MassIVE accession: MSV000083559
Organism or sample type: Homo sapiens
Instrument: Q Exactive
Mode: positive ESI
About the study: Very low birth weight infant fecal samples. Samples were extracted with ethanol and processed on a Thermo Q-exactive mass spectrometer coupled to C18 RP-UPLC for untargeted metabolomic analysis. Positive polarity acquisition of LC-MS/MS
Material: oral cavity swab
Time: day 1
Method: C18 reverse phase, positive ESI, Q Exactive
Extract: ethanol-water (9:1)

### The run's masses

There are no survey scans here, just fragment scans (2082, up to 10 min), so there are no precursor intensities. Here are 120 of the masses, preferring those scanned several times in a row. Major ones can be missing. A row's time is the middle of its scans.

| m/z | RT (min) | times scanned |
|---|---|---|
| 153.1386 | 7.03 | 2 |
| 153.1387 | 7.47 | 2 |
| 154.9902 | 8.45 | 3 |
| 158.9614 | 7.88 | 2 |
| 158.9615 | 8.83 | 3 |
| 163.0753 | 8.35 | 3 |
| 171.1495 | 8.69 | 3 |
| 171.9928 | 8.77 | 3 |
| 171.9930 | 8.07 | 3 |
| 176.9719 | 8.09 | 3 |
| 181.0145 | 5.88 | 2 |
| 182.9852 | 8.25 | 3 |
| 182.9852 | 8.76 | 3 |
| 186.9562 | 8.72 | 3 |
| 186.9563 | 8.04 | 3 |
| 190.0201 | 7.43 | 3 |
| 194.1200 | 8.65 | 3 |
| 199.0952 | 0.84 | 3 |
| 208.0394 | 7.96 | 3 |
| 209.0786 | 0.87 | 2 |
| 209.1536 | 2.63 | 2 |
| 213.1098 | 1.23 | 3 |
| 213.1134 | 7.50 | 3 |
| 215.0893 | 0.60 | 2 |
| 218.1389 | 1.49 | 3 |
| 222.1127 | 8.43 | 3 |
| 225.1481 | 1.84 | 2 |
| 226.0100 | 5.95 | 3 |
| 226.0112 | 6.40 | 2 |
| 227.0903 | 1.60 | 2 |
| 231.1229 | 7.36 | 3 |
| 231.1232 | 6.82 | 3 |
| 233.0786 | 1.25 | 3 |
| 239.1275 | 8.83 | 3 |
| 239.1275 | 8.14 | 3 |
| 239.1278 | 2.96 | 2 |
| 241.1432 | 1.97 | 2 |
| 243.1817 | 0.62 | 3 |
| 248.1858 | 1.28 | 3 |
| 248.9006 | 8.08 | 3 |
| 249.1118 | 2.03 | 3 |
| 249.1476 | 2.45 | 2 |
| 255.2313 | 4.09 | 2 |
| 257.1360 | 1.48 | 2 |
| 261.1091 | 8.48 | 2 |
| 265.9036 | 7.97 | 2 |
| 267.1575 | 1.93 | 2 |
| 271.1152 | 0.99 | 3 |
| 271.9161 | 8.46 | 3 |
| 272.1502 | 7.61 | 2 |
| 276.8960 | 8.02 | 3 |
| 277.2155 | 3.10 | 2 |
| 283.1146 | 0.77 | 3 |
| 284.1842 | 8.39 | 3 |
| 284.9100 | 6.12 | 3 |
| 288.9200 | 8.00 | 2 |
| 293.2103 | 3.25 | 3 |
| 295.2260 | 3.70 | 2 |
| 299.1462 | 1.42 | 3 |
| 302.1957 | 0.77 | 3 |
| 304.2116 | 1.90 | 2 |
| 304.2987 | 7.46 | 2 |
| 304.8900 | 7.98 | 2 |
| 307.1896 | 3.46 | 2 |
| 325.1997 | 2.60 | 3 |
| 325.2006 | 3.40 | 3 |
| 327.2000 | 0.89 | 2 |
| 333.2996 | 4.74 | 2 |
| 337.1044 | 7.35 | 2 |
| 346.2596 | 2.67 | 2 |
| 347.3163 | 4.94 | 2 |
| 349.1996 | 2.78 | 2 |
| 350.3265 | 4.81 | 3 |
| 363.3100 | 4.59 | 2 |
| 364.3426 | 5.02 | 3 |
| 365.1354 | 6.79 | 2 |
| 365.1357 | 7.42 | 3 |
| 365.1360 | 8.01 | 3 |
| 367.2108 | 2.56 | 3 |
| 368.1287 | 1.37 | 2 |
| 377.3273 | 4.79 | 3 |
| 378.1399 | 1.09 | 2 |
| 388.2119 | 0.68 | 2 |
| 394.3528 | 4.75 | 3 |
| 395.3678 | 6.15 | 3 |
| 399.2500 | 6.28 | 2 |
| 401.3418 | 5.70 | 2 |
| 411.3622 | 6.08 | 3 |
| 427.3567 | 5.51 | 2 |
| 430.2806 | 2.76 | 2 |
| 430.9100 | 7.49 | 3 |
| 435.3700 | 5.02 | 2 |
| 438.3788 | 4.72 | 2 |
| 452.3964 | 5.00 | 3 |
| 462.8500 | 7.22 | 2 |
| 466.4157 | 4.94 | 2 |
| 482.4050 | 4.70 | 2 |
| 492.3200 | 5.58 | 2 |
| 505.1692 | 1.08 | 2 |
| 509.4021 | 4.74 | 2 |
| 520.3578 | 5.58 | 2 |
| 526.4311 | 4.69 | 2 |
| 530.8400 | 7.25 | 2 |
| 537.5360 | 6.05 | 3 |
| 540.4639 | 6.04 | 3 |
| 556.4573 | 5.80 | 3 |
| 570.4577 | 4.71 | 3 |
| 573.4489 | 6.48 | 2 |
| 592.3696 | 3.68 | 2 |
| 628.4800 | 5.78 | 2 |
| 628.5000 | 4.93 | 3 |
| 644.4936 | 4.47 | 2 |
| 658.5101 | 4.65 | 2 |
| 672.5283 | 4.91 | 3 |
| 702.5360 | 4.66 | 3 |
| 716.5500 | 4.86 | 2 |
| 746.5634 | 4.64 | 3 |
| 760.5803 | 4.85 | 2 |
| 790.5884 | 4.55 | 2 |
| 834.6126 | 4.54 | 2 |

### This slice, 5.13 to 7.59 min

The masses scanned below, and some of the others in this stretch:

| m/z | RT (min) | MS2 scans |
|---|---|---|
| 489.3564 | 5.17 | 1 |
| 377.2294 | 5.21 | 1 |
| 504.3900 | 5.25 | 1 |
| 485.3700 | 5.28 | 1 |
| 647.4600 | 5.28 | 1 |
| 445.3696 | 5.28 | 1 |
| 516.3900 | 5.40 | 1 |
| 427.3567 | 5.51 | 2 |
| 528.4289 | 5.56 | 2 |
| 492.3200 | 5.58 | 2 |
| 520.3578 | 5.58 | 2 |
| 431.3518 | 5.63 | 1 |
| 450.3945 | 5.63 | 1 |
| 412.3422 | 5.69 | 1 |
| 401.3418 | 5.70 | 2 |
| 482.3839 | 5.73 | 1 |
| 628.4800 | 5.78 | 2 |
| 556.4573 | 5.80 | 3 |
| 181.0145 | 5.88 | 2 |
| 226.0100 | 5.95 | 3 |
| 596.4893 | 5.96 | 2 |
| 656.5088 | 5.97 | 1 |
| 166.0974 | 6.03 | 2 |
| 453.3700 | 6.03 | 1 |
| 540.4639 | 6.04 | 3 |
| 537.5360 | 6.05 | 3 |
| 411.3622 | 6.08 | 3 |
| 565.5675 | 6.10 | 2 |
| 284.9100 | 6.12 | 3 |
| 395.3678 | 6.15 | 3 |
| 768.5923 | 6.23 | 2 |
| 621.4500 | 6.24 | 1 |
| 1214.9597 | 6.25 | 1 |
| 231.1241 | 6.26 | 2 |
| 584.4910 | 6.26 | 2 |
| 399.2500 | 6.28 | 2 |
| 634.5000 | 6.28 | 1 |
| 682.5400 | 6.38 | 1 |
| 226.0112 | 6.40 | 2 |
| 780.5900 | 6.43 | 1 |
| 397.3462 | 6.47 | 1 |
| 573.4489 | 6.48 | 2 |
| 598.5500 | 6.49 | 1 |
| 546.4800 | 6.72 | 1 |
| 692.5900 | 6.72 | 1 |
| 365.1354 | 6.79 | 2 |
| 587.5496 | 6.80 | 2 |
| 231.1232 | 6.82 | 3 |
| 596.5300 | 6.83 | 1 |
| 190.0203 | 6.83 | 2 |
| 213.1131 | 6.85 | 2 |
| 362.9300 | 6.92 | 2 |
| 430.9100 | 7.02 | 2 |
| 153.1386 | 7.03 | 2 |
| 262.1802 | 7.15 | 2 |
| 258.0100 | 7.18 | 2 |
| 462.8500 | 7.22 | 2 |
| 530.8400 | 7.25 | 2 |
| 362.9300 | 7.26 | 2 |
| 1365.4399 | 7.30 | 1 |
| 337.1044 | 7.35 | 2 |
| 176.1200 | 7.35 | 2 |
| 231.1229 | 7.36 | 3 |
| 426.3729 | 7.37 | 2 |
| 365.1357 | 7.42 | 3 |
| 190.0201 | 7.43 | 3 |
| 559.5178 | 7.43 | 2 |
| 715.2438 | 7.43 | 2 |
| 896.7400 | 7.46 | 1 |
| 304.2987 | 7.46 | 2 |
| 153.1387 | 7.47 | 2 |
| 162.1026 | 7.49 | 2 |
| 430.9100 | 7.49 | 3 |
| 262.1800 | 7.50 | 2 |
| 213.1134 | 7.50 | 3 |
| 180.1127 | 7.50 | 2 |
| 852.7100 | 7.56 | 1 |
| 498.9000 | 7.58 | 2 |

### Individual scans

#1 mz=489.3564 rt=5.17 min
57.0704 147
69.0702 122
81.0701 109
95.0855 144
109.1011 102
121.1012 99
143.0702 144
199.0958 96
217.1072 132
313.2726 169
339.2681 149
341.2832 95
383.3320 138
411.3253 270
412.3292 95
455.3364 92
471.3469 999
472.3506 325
Composition C30H49O5+; not identified further.
Chance of each structure for C30H48O5 [M+H]+:
CC1CC2OC3(OC2C(C)(C)O)C1C1(C)CCC24CC25CCC(O)C(C)(C)C5CCC4C1(C)C3O, p=0.08
CC(=O)OC(C1CCC2C(CC3C4CCC5C(C)(CCC(O)C5(C)C)C4=CCC23C)O1)C(C)(C)O, p=0.05
something else, p=0.87
Peak formulas, by exact mass:
471.3469: C30H47O4+
411.3253: C28H43O2+
383.3320: C27H43O+
341.2832: C24H37O+
339.2681: C24H35O+
313.2726: C19H37O3+
217.1072: C10H17O5+
199.0958: C10H15O4+
143.0702: C7H11O3+
121.1012: C9H13+
109.1011: C8H13+
95.0855: C7H11+
81.0701: C6H9+
69.0702: C5H9+
57.0704: C4H9+

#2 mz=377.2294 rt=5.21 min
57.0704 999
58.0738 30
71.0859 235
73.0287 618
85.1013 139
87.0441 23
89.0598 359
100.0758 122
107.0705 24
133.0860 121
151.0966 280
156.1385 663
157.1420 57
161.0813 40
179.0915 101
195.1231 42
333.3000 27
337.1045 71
Composition C22H33O5+; not identified further. May be an in-source fragment.
Peak formulas, by exact mass:
195.1231: C8H19O5+
179.0915: C7H15O5+
161.0813: C7H13O4+
151.0966: C6H15O4+
85.1013: C6H13+
73.0287: C3H5O2+
71.0859: C5H11+
57.0704: C4H9+

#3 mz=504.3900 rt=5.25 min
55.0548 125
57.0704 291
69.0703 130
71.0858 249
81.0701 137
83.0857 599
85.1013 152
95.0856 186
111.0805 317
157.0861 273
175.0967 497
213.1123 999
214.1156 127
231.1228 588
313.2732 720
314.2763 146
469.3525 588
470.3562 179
Ion C27H54NO7+, likely [M+NH4]+ of C27H50O7; structure open.
Peak formulas, by exact mass:
469.3525: C27H49O6+
313.2732: C19H37O3+
231.1228: C11H19O5+
213.1123: C11H17O4+
175.0967: C8H15O4+
157.0861: C8H13O3+
111.0805: C7H11O+
95.0856: C7H11+
85.1013: C6H13+
83.0857: C6H11+
81.0701: C6H9+
71.0858: C5H11+
69.0703: C5H9+
57.0704: C4H9+
55.0548: C4H7+

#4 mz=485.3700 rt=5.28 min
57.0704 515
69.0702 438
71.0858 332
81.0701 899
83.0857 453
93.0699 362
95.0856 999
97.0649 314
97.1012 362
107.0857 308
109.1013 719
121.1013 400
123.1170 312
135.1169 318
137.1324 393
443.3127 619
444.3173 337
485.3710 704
By mass alone: 137.1324 C10H17+, 135.1169 C10H15+, 123.1170 C9H15+, 121.1013 C9H13+, 109.1013 C8H13+, 107.0857 C8H11+, 97.1012 C7H13+, 95.0856 C7H11+, 93.0699 C7H9+, 83.0857 C6H11+, 81.0701 C6H9+, 71.0858 C5H11+, 69.0702 C5H9+, 57.0704 C4H9+. Formula: undetermined. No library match.

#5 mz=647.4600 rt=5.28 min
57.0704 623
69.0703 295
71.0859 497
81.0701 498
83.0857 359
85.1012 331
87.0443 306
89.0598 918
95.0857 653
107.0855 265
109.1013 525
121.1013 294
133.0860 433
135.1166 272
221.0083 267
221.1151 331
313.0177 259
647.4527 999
By mass alone: 135.1166 C10H15+, 121.1013 C9H13+, 109.1013 C8H13+, 107.0855 C8H11+, 95.0857 C7H11+, 89.0598 C4H9O2+, 87.0443 C4H7O2+, 85.1012 C6H13+, 83.0857 C6H11+, 81.0701 C6H9+, 71.0859 C5H11+, 69.0703 C5H9+, 57.0704 C4H9+. Possible markers: 89.0598 (polyethylene glycol unit). Formula: undetermined. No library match.

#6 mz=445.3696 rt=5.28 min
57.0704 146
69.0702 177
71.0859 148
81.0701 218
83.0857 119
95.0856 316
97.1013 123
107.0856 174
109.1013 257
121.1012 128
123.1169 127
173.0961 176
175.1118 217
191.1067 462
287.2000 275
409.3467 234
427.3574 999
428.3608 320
Ion C29H49O3+, likely [M+H]+ of C29H48O3; structure open. Class: Steroids and steroid derivatives.
Peak formulas, by exact mass:
427.3574: C29H47O2+
409.3467: C29H45O+
287.2000: C19H27O2+
191.1067: C12H15O2+
175.1118: C12H15O+
173.0961: C12H13O+
123.1169: C9H15+
121.1012: C9H13+
109.1013: C8H13+
107.0856: C8H11+
97.1013: C7H13+
95.0856: C7H11+
83.0857: C6H11+
81.0701: C6H9+
71.0859: C5H11+
69.0702: C5H9+
57.0704: C4H9+

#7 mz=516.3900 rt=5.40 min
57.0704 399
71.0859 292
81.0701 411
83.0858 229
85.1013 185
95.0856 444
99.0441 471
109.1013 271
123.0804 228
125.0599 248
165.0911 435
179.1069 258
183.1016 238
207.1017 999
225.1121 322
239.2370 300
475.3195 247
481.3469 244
Ion C28H54NO7+, likely [M+NH4]+ of C28H50O7; structure open.
Peak formulas, by exact mass:
239.2370: C16H31O+
225.1121: C12H17O4+
207.1017: C12H15O3+
183.1016: C10H15O3+
179.1069: C11H15O2+
165.0911: C10H13O2+
125.0599: C7H9O2+
123.0804: C8H11O+
109.1013: C8H13+
99.0441: C5H7O2+
95.0856: C7H11+
85.1013: C6H13+
83.0858: C6H11+
81.0701: C6H9+
71.0859: C5H11+
57.0704: C4H9+

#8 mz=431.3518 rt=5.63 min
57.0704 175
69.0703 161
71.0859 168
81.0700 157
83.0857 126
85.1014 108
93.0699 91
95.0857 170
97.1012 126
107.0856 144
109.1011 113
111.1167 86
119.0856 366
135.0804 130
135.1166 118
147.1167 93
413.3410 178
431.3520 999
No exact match. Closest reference: cholestan-6-oxo-3,5-diol (LMST01010126), CC(C)CCCC(C)C1CCC2C3CC(=O)C4(O)CC(O)CCC4(C)C3CCC12C ([M+H-H2O]+ 401.3414), shifted by +30.0106 (+CH2O). Ion formula C28H47O3+. The scaffold is a hypothesis.
Peak formulas, by exact mass:
431.3520: precursor
413.3410: C28H45O2+
147.1167: C11H15+
135.1166: C10H15+
135.0804: C9H11O+
119.0856: C9H11+
111.1167: C8H15+
109.1011: C8H13+
107.0856: C8H11+
97.1012: C7H13+
95.0857: C7H11+
93.0699: C7H9+
83.0857: C6H11+
81.0700: C6H9+
71.0859: C5H11+
69.0703: C5H9+
57.0704: C4H9+

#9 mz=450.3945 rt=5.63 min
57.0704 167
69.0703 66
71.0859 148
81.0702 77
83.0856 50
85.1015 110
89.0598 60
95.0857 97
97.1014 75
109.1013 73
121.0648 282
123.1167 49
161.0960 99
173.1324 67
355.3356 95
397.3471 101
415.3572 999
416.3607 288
Ion C28H52NO3+, likely [M+NH4]+ of C28H48O3; structure open.
Peak formulas, by exact mass:
415.3572: C28H47O2+
397.3471: C28H45O+
355.3356: C26H43+
173.1324: C13H17+
161.0960: C11H13O+
123.1167: C9H15+
121.0648: C8H9O+
109.1013: C8H13+
97.1014: C7H13+
95.0857: C7H11+
85.1015: C6H13+
83.0856: C6H11+
81.0702: C6H9+
71.0859: C5H11+
69.0703: C5H9+
57.0704: C4H9+

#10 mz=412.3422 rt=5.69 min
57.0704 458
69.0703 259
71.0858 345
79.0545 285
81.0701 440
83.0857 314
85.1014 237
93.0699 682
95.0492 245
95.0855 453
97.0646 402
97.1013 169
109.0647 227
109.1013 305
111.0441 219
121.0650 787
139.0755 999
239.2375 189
Candidate ion formulas, none certain: C24H46NO4+ 0.83. If C24H46NO4+: fragments: 239.2375 C16H31O+, 139.0755 C8H11O2+, 121.0650 C8H9O+, 111.0441 C6H7O2+, 109.1013 C8H13+, 109.0647 C7H9O+, 97.1013 C7H13+, 97.0646 C6H9O+, 95.0855 C7H11+, 95.0492 C6H7O+, 93.0699 C7H9+, 85.1014 C6H13+, 83.0857 C6H11+, 81.0701 C6H9+, 79.0545 C6H7+, 71.0858 C5H11+, 69.0703 C5H9+, 57.0704 C4H9+. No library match.

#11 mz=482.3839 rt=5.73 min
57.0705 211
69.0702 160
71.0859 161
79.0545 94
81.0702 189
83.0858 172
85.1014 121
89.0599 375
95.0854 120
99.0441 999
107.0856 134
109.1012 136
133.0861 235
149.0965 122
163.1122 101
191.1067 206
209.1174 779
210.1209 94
By mass alone: 149.0965 C10H13O+, 109.1012 C8H13+, 107.0856 C8H11+, 95.0854 C7H11+, 89.0599 C4H9O2+, 85.1014 C6H13+, 83.0858 C6H11+, 81.0702 C6H9+, 79.0545 C6H7+, 71.0859 C5H11+, 69.0702 C5H9+, 57.0705 C4H9+. Possible markers: 89.0599 (polyethylene glycol unit). Formula: undetermined. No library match.

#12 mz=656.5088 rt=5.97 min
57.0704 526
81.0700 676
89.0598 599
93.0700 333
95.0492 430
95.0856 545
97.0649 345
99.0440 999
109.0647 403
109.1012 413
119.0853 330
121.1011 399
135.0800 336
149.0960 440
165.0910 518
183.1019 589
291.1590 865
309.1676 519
Composition C37H70NO8+; not identified further.
Peak formulas, by exact mass:
291.1590: C17H23O4+
183.1019: C10H15O3+
165.0910: C10H13O2+
149.0960: C10H13O+
135.0800: C9H11O+
121.1011: C9H13+
119.0853: C9H11+
109.1012: C8H13+
109.0647: C7H9O+
99.0440: C5H7O2+
97.0649: C6H9O+
95.0856: C7H11+
95.0492: C6H7O+
93.0700: C7H9+
81.0700: C6H9+
57.0704: C4H9+

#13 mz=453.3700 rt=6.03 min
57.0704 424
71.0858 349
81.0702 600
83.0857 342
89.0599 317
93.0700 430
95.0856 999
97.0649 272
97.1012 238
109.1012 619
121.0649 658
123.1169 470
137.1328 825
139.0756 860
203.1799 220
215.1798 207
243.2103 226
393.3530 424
Composition C31H49O2+; not identified further.
Peak formulas, by exact mass:
393.3530: C29H45+
243.2103: C18H27+
215.1798: C16H23+
203.1799: C15H23+
139.0756: C8H11O2+
137.1328: C10H17+
123.1169: C9H15+
121.0649: C8H9O+
109.1012: C8H13+
97.1012: C7H13+
97.0649: C6H9O+
95.0856: C7H11+
93.0700: C7H9+
83.0857: C6H11+
81.0702: C6H9+
71.0858: C5H11+
57.0704: C4H9+

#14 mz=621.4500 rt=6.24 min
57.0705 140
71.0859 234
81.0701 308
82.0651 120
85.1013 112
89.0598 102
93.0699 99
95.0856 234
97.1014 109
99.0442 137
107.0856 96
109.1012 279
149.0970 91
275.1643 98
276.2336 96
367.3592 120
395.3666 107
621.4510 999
Ion C38H62NaO5+, likely [M+Na]+ of C38H62O5; structure open. This ion alone may not settle the call.
Peak formulas, by exact mass:
621.4510: precursor
367.3592: C24H47O2+
275.1643: C17H23O3+
149.0970: C10H13O+
109.1012: C8H13+
107.0856: C8H11+
99.0442: C5H7O2+
97.1014: C7H13+
95.0856: C7H11+
93.0699: C7H9+
85.1013: C6H13+
81.0701: C6H9+
71.0859: C5H11+
57.0705: C4H9+

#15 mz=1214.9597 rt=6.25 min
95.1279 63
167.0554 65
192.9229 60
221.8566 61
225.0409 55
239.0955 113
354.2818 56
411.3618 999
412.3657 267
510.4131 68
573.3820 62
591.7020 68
Best ion formula, uncertain: C76H128NO10+. This ion alone may not settle the call.
Peak formulas, by exact mass:
411.3618: C29H47O+
239.0955: C15H13NO2+•
225.0409: C10H9O6+
167.0554: C5H11O6+

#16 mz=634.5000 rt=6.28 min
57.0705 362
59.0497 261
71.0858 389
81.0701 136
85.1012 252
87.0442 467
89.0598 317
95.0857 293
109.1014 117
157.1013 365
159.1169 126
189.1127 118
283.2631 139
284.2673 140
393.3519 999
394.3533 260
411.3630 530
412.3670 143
Best ion formula, uncertain: C38H68NO6+.
Peak formulas, by exact mass:
411.3630: C29H47O+
283.2631: C18H35O2+
189.1127: C9H17O4+
159.1169: C12H15+
157.1013: C12H13+
109.1014: C8H13+
95.0857: C7H11+
87.0442: C4H7O2+
85.1012: C6H13+
81.0701: C6H9+
71.0858: C5H11+
59.0497: C3H7O+
57.0705: C4H9+

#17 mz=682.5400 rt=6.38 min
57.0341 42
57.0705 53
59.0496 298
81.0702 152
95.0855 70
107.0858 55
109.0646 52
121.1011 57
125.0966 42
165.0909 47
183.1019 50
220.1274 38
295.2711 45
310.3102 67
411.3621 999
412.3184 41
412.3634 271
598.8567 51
Ion C43H72NO5+, likely [M+NH4]+ of C43H68O5; structure open. Class: Glycerolipids. A better scan would help confirm this.
Peak formulas, by exact mass:
411.3621: C29H47O+
310.3102: C20H40NO+
183.1019: C10H15O3+
165.0909: C10H13O2+
125.0966: C8H13O+
121.1011: C9H13+
109.0646: C7H9O+
107.0858: C8H11+
95.0855: C7H11+
81.0702: C6H9+
59.0496: C3H7O+
57.0705: C4H9+
57.0341: C3H5O+

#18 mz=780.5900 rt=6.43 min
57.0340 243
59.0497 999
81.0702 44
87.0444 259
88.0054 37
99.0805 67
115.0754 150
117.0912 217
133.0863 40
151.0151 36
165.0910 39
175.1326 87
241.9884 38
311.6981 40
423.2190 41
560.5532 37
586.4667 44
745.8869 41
Best ion formula, uncertain: C45H83NO7P+.
Peak formulas, by exact mass:
175.1326: C9H19O3+
117.0912: C6H13O2+
115.0754: C6H11O2+
99.0805: C6H11O+
87.0444: C4H7O2+
81.0702: C6H9+
59.0497: C3H7O+
57.0340: C3H5O+

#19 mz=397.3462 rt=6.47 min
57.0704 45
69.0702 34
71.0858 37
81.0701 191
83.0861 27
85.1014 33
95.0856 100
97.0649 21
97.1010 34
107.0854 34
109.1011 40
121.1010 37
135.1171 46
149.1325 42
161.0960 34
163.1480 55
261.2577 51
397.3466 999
Ion C28H45O+, likely [M+H]+ of C28H44O; structure open. Class: Steroids and steroid derivatives.
Chance of each structure for C28H44O [M+H]+:
campesta-3,5-dien-7-one, CC(C)C(C)CCC(C)C1CCC2C3C(=O)C=C4C=CCCC4(C)C3CCC12C, p=0.10
something else, p=0.90
Peak formulas, by exact mass:
397.3466: precursor
261.2577: C19H33+
163.1480: C12H19+
161.0960: C11H13O+
149.1325: C11H17+
135.1171: C10H15+
121.1010: C9H13+
109.1011: C8H13+
107.0854: C8H11+
97.1010: C7H13+
97.0649: C6H9O+
95.0856: C7H11+
85.1014: C6H13+
83.0861: C6H11+
81.0701: C6H9+
71.0858: C5H11+
69.0702: C5H9+
57.0704: C4H9+

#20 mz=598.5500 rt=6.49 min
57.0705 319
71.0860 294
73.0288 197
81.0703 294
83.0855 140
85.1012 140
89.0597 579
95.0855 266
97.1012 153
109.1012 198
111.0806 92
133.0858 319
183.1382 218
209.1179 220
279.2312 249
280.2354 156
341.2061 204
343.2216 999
Best ion formula, uncertain: C38H73NNaO2+. This ion alone may not settle the call.
Peak formulas, by exact mass:
183.1382: C11H19O2+
111.0806: C7H11O+
109.1012: C8H13+
97.1012: C7H13+
95.0855: C7H11+
85.1012: C6H13+
83.0855: C6H11+
81.0703: C6H9+
73.0288: C3H5O2+
71.0860: C5H11+
57.0705: C4H9+

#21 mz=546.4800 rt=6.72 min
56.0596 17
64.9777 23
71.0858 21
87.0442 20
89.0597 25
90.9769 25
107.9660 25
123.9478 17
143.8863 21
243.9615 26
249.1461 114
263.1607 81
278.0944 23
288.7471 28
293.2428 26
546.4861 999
By mass alone: 89.0597 C4H9O2+, 87.0442 C4H7O2+, 71.0858 C5H11+. Possible markers: 89.0597 (polyethylene glycol unit). Formula: undetermined. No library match.

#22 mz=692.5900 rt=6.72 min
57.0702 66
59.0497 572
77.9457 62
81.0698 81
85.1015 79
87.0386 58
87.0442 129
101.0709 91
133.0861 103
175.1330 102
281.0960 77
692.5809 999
By mass alone: 101.0709 C4H9N2O+, 87.0442 C4H7O2+, 85.1015 C6H13+, 81.0698 C6H9+, 59.0497 C3H7O+, 57.0702 C4H9+. Formula: undetermined. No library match.

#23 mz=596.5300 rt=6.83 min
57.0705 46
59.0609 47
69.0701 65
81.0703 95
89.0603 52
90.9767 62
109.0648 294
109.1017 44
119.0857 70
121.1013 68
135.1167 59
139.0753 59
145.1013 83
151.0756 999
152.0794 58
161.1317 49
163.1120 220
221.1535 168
By mass alone: 145.1013 C11H13+, 135.1167 C10H15+, 121.1013 C9H13+, 119.0857 C9H11+, 89.0603 C4H9O2+, 81.0703 C6H9+, 69.0701 C5H9+. Formula: undetermined. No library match.

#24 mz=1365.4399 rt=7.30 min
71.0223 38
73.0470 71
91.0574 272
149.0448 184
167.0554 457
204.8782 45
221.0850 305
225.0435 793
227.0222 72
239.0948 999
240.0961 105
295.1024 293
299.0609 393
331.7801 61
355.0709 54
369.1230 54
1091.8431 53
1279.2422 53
Reads as siloxane background ion.

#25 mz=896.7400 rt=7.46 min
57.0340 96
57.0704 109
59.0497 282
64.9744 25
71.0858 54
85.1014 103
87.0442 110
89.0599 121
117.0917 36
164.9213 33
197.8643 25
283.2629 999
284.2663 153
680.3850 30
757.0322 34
By mass alone: 89.0599 C4H9O2+, 87.0442 C4H7O2+, 85.1014 C6H13+, 71.0858 C5H11+, 59.0497 C3H7O+, 57.0704 C4H9+, 57.0340 C3H5O+. Formula: undetermined. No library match.

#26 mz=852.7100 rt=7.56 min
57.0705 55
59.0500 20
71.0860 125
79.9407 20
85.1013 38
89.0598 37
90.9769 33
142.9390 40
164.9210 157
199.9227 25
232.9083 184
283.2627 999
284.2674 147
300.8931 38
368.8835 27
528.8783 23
By mass alone: 71.0860 C5H11+, 57.0705 C4H9+. Formula: undetermined. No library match.

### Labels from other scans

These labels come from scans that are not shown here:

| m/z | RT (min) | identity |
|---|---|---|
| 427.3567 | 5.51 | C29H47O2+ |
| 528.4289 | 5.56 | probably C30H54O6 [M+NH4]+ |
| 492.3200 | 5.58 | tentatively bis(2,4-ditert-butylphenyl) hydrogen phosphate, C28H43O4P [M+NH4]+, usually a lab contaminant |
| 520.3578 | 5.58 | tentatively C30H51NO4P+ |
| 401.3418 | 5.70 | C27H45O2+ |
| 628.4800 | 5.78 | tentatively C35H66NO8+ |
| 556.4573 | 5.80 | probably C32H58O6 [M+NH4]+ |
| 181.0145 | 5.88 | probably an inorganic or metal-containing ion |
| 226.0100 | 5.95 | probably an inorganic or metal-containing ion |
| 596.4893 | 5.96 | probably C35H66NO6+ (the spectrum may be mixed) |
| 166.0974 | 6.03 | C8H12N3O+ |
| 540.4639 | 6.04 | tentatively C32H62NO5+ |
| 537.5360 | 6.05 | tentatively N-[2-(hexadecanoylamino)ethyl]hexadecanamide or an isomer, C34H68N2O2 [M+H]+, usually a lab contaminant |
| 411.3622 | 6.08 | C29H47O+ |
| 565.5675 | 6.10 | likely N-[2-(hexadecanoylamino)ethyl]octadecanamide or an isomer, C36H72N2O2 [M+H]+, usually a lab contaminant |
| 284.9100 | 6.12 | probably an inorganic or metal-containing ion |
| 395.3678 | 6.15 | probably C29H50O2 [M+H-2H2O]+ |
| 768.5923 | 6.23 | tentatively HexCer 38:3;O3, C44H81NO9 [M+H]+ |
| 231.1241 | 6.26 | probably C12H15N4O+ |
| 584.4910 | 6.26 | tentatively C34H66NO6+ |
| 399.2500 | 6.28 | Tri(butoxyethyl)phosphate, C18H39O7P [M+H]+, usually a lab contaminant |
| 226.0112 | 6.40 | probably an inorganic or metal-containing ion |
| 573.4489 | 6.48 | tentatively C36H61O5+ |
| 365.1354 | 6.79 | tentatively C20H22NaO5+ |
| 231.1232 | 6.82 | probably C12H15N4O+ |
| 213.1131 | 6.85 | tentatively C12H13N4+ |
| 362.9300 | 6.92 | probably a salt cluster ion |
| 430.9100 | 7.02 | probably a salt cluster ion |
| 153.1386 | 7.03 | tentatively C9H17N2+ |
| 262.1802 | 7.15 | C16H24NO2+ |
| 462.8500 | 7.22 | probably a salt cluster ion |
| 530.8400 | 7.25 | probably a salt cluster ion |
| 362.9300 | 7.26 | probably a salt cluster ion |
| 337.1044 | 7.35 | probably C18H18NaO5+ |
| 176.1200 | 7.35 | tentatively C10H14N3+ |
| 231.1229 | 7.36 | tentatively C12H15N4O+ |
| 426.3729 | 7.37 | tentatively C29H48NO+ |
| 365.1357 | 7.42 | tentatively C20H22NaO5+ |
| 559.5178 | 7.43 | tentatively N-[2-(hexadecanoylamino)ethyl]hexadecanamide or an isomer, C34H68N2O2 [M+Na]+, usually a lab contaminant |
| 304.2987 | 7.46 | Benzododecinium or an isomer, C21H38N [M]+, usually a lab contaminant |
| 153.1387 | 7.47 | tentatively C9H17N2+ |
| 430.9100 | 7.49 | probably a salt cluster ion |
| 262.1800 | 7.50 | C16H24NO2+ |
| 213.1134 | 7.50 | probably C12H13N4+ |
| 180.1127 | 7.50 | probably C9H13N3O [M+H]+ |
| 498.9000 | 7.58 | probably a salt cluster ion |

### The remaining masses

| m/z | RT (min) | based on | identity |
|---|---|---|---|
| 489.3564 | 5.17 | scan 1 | C30H49O5+ |
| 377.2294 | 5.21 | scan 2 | probably C22H33O5+ |
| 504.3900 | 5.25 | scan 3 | probably C27H50O7 [M+NH4]+ |
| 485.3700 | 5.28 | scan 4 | unlabelled |
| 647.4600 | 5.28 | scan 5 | unlabelled |
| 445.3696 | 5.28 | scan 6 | probably C29H48O3 [M+H]+ |
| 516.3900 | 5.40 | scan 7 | probably C28H50O7 [M+NH4]+ |
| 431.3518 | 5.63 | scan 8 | C28H47O3+ |
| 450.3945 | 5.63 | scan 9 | probably C28H48O3 [M+NH4]+ |
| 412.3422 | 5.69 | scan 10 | unlabelled |
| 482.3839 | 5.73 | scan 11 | unlabelled |
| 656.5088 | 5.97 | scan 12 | C37H70NO8+ |
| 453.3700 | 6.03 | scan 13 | C31H49O2+ |
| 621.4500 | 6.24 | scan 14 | probably C38H62O5 [M+Na]+ |
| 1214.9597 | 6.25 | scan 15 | tentatively C76H128NO10+ |
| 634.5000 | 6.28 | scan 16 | tentatively C38H68NO6+ |
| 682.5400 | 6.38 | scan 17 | probably C43H68O5 [M+NH4]+ |
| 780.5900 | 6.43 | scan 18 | tentatively C45H83NO7P+ |
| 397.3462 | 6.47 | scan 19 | probably C28H44O [M+H]+ |
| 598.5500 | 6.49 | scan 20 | tentatively C38H73NNaO2+ |
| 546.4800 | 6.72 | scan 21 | unlabelled |
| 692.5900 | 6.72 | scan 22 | unlabelled |
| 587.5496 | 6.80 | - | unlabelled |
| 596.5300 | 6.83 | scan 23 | unlabelled |
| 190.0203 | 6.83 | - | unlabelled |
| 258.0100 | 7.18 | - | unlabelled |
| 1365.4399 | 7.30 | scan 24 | probably a siloxane background ion |
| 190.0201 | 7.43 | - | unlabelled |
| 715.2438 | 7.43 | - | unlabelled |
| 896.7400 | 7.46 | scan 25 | unlabelled |
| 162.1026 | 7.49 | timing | probably [M+H-H2O]+ of the molecule that gives 180.1127 (C9H13N3O) |
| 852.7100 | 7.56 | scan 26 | unlabelled |

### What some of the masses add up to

- At 7.50 min, 2 masses probably come from one molecule, C9H13N3O: 180.1127 [M+H]+ and 162.1026 [M+H-H2O]+.